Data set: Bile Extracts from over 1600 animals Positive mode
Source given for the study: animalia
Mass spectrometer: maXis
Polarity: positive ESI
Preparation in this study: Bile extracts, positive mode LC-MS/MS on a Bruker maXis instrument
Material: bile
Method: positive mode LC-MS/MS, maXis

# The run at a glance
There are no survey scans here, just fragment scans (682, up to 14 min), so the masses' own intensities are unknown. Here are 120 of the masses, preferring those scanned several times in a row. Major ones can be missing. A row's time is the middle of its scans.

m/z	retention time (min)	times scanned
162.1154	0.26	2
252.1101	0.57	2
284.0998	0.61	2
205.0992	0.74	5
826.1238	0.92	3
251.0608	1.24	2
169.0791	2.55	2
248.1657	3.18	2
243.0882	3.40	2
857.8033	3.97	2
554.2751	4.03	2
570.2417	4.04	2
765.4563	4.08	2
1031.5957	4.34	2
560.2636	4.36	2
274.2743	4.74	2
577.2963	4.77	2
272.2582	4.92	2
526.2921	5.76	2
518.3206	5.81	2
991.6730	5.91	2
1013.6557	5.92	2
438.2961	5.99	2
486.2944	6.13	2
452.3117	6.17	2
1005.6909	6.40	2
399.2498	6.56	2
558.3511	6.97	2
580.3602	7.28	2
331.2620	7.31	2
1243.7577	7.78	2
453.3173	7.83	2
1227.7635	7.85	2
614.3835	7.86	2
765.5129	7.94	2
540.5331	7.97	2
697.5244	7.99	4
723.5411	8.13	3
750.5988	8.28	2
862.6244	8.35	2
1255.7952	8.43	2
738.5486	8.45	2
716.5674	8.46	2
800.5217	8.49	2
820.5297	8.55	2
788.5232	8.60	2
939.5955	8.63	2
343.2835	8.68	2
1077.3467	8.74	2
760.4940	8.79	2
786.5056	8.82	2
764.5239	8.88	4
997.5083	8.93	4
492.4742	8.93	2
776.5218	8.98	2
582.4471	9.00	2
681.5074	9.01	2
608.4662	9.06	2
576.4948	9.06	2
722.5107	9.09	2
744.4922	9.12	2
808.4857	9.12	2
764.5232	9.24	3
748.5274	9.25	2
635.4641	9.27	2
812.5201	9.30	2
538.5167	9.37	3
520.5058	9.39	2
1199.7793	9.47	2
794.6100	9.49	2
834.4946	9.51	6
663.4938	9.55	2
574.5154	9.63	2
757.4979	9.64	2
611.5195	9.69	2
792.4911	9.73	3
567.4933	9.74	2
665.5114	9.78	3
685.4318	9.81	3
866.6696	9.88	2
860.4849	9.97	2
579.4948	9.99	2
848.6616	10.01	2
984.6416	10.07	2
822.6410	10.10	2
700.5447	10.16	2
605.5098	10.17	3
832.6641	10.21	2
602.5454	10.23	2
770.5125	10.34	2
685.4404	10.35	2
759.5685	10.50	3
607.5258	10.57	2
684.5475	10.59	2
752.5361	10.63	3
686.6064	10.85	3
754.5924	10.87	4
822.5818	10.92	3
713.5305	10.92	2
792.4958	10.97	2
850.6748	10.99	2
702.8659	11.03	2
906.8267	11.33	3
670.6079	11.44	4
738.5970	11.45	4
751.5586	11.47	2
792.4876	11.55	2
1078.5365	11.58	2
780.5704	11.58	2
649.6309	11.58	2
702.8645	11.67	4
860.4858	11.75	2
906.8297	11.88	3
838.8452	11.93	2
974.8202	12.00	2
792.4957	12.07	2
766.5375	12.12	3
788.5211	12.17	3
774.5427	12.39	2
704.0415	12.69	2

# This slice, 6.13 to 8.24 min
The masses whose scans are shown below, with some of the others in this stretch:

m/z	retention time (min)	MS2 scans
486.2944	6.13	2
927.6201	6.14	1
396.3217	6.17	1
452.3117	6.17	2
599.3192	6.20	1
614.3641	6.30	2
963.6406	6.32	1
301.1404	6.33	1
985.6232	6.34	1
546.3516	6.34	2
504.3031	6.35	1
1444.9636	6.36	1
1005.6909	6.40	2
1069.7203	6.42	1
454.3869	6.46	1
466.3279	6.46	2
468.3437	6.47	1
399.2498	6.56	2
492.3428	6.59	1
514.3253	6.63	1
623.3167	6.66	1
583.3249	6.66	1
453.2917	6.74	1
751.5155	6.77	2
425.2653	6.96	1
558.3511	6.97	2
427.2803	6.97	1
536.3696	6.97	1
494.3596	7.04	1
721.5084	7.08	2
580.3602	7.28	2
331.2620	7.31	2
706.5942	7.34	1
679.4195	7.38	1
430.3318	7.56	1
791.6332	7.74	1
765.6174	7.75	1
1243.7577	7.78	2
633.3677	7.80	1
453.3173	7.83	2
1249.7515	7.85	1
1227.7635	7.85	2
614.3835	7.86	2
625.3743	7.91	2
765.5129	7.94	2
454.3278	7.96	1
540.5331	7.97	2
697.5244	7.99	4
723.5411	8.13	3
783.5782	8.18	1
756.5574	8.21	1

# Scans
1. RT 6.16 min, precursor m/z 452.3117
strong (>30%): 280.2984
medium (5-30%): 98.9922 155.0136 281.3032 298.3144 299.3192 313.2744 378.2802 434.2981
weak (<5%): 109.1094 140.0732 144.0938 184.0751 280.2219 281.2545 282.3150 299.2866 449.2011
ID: A weak lead: LPE O-17:1, C22H46NO6P, [M+H]+. A better scan would help confirm this.
Fragment ions: m/z 280.2984 C19H38N+ | m/z 313.2744 C19H37O3+

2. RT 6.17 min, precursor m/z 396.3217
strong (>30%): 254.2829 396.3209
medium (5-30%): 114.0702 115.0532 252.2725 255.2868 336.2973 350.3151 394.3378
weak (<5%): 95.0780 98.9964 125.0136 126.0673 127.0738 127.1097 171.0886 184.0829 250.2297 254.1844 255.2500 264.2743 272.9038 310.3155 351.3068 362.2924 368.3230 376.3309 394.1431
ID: Best ion formula, uncertain: C22H47KNO2+. Another ion of the same compound would help confirm this.
Fragment ions: m/z 254.2829 C17H36N+ | m/z 396.3209 C22H47KNO2+ precursor

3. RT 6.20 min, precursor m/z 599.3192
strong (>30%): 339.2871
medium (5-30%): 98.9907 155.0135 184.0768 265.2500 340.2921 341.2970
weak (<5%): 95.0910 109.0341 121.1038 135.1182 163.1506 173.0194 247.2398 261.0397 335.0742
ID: Likely formula C27H51O12P ([M+H]+, ion C27H52O12P+). Likely class: Glycerophospholipids. A better scan would help confirm this.
Fragment ions: m/z 339.2871 C21H39O3+

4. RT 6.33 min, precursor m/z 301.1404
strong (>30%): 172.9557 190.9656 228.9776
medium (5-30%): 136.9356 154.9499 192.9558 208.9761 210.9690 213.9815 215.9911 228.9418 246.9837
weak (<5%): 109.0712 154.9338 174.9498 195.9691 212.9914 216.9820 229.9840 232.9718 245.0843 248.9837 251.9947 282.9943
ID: Best ion formula, uncertain: C16H22NaO4+. A better scan would help confirm this. Much of the strong signal is not assigned to this ion.

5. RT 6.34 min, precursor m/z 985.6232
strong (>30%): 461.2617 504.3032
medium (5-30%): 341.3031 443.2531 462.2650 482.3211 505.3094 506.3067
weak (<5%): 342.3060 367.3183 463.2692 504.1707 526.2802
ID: Best ion formula, uncertain: C46H96N2NaO14P2+.
Fragment ions: m/z 341.3031 C21H41O3+

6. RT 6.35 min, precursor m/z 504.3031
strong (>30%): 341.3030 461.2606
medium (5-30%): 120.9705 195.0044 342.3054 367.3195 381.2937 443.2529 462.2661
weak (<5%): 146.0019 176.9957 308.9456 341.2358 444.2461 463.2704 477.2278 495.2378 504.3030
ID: [M+Na]+ of LPE 18:0, C23H48NO7P; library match, given at the level the spectrum supports. The spectrum gives chain length, not branching or attachment site. Class: lysophosphatidylethanolamine.
Fragment ions: m/z 341.3030 C21H41O3+ | m/z 443.2529 C21H41NaO6P+ | m/z 504.3030 C23H48NNaO7P+ precursor

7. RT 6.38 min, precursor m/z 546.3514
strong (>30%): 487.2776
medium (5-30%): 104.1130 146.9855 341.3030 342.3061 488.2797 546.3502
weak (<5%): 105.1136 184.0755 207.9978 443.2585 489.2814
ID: A weak lead: LPC 18:0, C26H54NO7P, [M+Na]+.
Fragment ions: m/z 341.3030 C21H41O3+ | m/z 487.2776 C23H45NaO7P+ | m/z 546.3502 C26H54NNaO7P+ precursor

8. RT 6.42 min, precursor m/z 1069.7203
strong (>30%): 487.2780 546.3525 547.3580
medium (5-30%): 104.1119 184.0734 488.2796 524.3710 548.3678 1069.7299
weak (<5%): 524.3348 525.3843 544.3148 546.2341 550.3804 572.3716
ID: Elutes with scan 7, and together they fit one molecule, C26H54NO7P, as [M+Na]+ there and [2M+Na]+ here. The ion is then C52H108N2NaO14P2+.

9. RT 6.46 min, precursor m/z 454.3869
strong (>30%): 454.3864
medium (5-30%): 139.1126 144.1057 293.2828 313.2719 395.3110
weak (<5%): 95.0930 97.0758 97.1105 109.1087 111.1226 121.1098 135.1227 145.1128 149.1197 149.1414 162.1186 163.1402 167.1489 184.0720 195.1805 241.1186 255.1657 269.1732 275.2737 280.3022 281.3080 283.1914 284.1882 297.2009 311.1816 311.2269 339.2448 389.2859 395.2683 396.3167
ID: The ion is C27H52NO4+.

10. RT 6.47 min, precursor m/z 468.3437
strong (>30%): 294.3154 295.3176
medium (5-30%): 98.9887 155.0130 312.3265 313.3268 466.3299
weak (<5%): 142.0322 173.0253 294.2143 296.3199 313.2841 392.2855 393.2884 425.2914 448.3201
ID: The ion is C23H51NO6P+. A better scan would help confirm this.
Fragment ions: m/z 294.3154 C20H40N+ | m/z 312.3265 C20H42NO+

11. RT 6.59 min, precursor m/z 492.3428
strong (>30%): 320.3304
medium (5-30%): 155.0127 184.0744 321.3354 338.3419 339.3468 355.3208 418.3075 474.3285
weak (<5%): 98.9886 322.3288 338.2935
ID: Likely the lipid LPE O-20:2 (C25H50NO6P, [M+H]+).
Fragment ions: m/z 184.0744 C5H15NO4P+ | m/z 320.3304 C22H42N+ | m/z 338.3419 C22H44NO+ | m/z 355.3208 C22H43O3+ | m/z 418.3075 C22H45NO4P+

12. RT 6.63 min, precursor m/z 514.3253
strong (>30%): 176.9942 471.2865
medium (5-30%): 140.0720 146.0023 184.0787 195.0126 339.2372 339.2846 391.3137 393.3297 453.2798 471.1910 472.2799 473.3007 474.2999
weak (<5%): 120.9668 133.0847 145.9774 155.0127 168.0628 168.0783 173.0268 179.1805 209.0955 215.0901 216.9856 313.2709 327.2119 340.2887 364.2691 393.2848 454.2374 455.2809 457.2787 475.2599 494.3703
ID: Elutes with scan 11, and together they fit one molecule, C25H50NO6P, as [M+H]+ there and [M+Na]+ here. Likely the lipid LPE O-20:2 (C25H50NO6P, [M+Na]+).
Fragment ions: m/z 471.2865 C23H45NaO6P+ | m/z 472.2799 C22H44NNaO6P+

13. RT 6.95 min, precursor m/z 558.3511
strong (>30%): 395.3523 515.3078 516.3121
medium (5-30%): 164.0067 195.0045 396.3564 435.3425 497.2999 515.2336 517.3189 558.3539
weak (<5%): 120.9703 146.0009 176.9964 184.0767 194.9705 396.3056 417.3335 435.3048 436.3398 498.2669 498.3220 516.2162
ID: A weak lead: LPE 22:1, C27H54NO7P, [M+Na]+.
Fragment ions: m/z 435.3425 C25H48NaO4+ | m/z 497.2999 C25H47NaO6P+ | m/z 515.3078 C25H49NaO7P+ | m/z 558.3539 C27H54NNaO7P+ precursor

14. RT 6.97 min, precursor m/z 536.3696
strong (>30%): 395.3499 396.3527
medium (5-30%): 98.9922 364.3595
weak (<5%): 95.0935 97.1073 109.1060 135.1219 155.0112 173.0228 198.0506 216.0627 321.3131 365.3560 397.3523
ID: Appears at about the same time as scan 13, and the two masses fit one molecule, C27H54NO7P, as [M+Na]+ there and [M+H]+ here. Level 3: LPE 22:1 | C27H54NO7P | [M+H]+.
Fragment ions: m/z 155.0112 C3H8O5P+ | m/z 321.3131 C22H41O+ | m/z 364.3595 C24H46NO+ | m/z 395.3499 C25H47O3+

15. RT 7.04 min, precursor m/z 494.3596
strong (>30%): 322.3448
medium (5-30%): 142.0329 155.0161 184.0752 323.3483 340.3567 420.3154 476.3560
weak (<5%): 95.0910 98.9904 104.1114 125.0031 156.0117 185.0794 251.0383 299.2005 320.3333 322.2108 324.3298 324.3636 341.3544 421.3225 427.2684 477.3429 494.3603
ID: [M+H]+ of LPE O-20:1, C25H52NO6P.
Fragment ions: m/z 322.3448 C22H44N+ | m/z 340.3567 C22H46NO+ | m/z 494.3603 C25H53NO6P+ precursor

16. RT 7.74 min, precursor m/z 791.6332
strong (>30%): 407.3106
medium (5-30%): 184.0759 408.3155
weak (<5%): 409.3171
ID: Best ion formula, uncertain: C46H88NaO8+.
Fragment ions: m/z 407.3106 C23H44NaO4+

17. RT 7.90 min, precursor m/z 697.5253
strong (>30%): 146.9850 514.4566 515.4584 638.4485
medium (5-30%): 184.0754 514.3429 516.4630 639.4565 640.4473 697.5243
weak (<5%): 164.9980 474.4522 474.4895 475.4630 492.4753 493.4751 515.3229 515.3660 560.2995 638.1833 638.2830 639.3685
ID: Likely formula C37H75N2O6P ([M+Na]+, ion C37H75N2NaO6P+).
Fragment ions: m/z 146.9850 C4H4O4P+ | m/z 184.0754 C12H10NO+ | m/z 638.4485 C34H66NNaO6P+ | m/z 697.5243 C37H75N2NaO6P+ precursor

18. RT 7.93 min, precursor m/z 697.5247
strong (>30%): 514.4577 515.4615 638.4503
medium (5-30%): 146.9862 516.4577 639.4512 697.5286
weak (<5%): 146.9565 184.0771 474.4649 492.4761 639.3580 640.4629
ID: Likely formula C37H75N2O6P ([M+Na]+, ion C37H75N2NaO6P+). Likely class: Sphingolipids.
Fragment ions: m/z 514.4577 C32H61NNaO2+ | m/z 638.4503 C34H66NNaO6P+ | m/z 697.5286 C37H75N2NaO6P+ precursor

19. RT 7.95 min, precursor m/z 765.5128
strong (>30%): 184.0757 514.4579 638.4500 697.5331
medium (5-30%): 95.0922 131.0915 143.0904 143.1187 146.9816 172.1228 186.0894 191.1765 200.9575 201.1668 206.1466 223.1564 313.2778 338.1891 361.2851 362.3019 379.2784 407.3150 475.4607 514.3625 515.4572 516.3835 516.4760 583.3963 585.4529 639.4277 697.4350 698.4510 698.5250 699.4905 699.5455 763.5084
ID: Losses from the precursor: C6H12O6 to 585.4529. Fragments with one fitting formula: 143.1187 C7H15N2O+.

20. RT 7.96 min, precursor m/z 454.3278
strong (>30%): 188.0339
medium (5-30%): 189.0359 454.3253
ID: The ion is C27H45NNaO3+. Another ion of the same compound would help confirm this.

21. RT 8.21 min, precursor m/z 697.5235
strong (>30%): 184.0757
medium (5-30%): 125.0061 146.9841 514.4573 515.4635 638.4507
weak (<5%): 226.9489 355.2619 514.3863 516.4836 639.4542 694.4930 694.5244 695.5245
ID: The ion is C37H75N2NaO6P+.
Fragment ions: m/z 146.9841 C4H4O4P+ | m/z 184.0757 C12H10NO+ | m/z 638.4507 C34H66NNaO6P+

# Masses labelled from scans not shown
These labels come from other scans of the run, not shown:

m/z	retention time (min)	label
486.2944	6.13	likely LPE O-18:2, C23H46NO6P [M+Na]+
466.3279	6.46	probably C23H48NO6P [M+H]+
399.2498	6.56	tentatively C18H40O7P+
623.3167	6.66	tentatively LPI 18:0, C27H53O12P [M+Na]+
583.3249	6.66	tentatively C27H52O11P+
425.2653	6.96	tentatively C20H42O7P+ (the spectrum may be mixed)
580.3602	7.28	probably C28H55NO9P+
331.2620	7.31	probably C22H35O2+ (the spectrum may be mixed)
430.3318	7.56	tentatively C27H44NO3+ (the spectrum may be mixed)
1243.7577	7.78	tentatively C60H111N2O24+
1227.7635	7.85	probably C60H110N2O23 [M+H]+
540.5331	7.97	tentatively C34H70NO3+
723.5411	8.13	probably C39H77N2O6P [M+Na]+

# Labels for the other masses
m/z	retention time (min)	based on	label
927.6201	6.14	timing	probably [2M+H]+ of the molecule that gives 486.2944 (likely LPE O-18:2)
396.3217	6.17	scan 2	tentatively C22H47KNO2+
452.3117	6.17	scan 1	tentatively LPE O-17:1, C22H46NO6P [M+H]+
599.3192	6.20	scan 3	probably C27H51O12P [M+H]+
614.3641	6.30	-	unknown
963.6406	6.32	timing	probably [2M+H]+ of the molecule that gives 504.3031 (putatively LPE 18:0)
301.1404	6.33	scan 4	tentatively C16H22NaO4+ (the spectrum may be mixed)
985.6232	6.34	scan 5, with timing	probably [2M+Na]+ of the molecule that gives 504.3031 (putatively LPE 18:0)
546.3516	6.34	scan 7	tentatively LPC 18:0, C26H54NO7P [M+Na]+
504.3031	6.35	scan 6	putatively LPE 18:0, C23H48NO7P [M+Na]+
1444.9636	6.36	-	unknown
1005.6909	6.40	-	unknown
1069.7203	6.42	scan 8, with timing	probably [2M+Na]+ of the molecule that gives 546.3516 (tentatively LPC 18:0)
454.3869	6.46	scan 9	probably C27H52NO4+
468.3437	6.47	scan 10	probably C23H51NO6P+
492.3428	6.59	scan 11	likely LPE O-20:2, C25H50NO6P [M+H]+
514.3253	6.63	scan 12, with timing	probably [M+Na]+ of the molecule that gives 492.3428 (likely LPE O-20:2)
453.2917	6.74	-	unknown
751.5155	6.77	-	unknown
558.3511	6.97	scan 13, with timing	probably [M+Na]+ of the molecule that gives 536.3696 (LPE 22:1)
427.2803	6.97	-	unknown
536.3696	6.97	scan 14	LPE 22:1, C27H54NO7P [M+H]+
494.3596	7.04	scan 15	LPE O-20:1, C25H52NO6P [M+H]+
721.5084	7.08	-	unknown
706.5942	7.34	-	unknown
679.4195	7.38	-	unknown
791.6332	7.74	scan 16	tentatively C46H88NaO8+
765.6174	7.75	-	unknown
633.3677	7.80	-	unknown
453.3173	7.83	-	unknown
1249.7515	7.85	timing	probably [M+Na]+ of the molecule that gives 1227.7635 (C60H110N2O23)
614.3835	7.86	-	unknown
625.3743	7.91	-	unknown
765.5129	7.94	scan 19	unknown
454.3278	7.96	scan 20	probably C27H45NNaO3+
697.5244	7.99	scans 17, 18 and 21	probably C37H75N2O6P [M+Na]+
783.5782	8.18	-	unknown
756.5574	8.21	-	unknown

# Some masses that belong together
- At 6.13 min, 2 masses probably come from one molecule, likely LPE O-18:2 (C23H46NO6P): 486.2944 [M+Na]+ and 927.6201 [2M+H]+.
- At 6.34 min, 2 masses probably come from one molecule, tentatively LPC 18:0 (C26H54NO7P): 546.3516 [M+Na]+ and 1069.7203 [2M+Na]+.
- At 6.35 min, 3 masses probably come from one molecule, putatively LPE 18:0 (C23H48NO7P): 504.3031 [M+Na]+, 963.6406 [2M+H]+ and 985.6232 [2M+Na]+.
- At 6.59 min, 2 masses probably come from one molecule, likely LPE O-20:2 (C25H50NO6P): 492.3428 [M+H]+ and 514.3253 [M+Na]+.
- At 6.97 min, 2 masses probably come from one molecule, LPE 22:1 (C27H54NO7P): 536.3696 [M+H]+ and 558.3511 [M+Na]+.
- At 7.85 min, 2 masses probably come from one molecule, C60H110N2O23: 1227.7635 [M+H]+ and 1249.7515 [M+Na]+.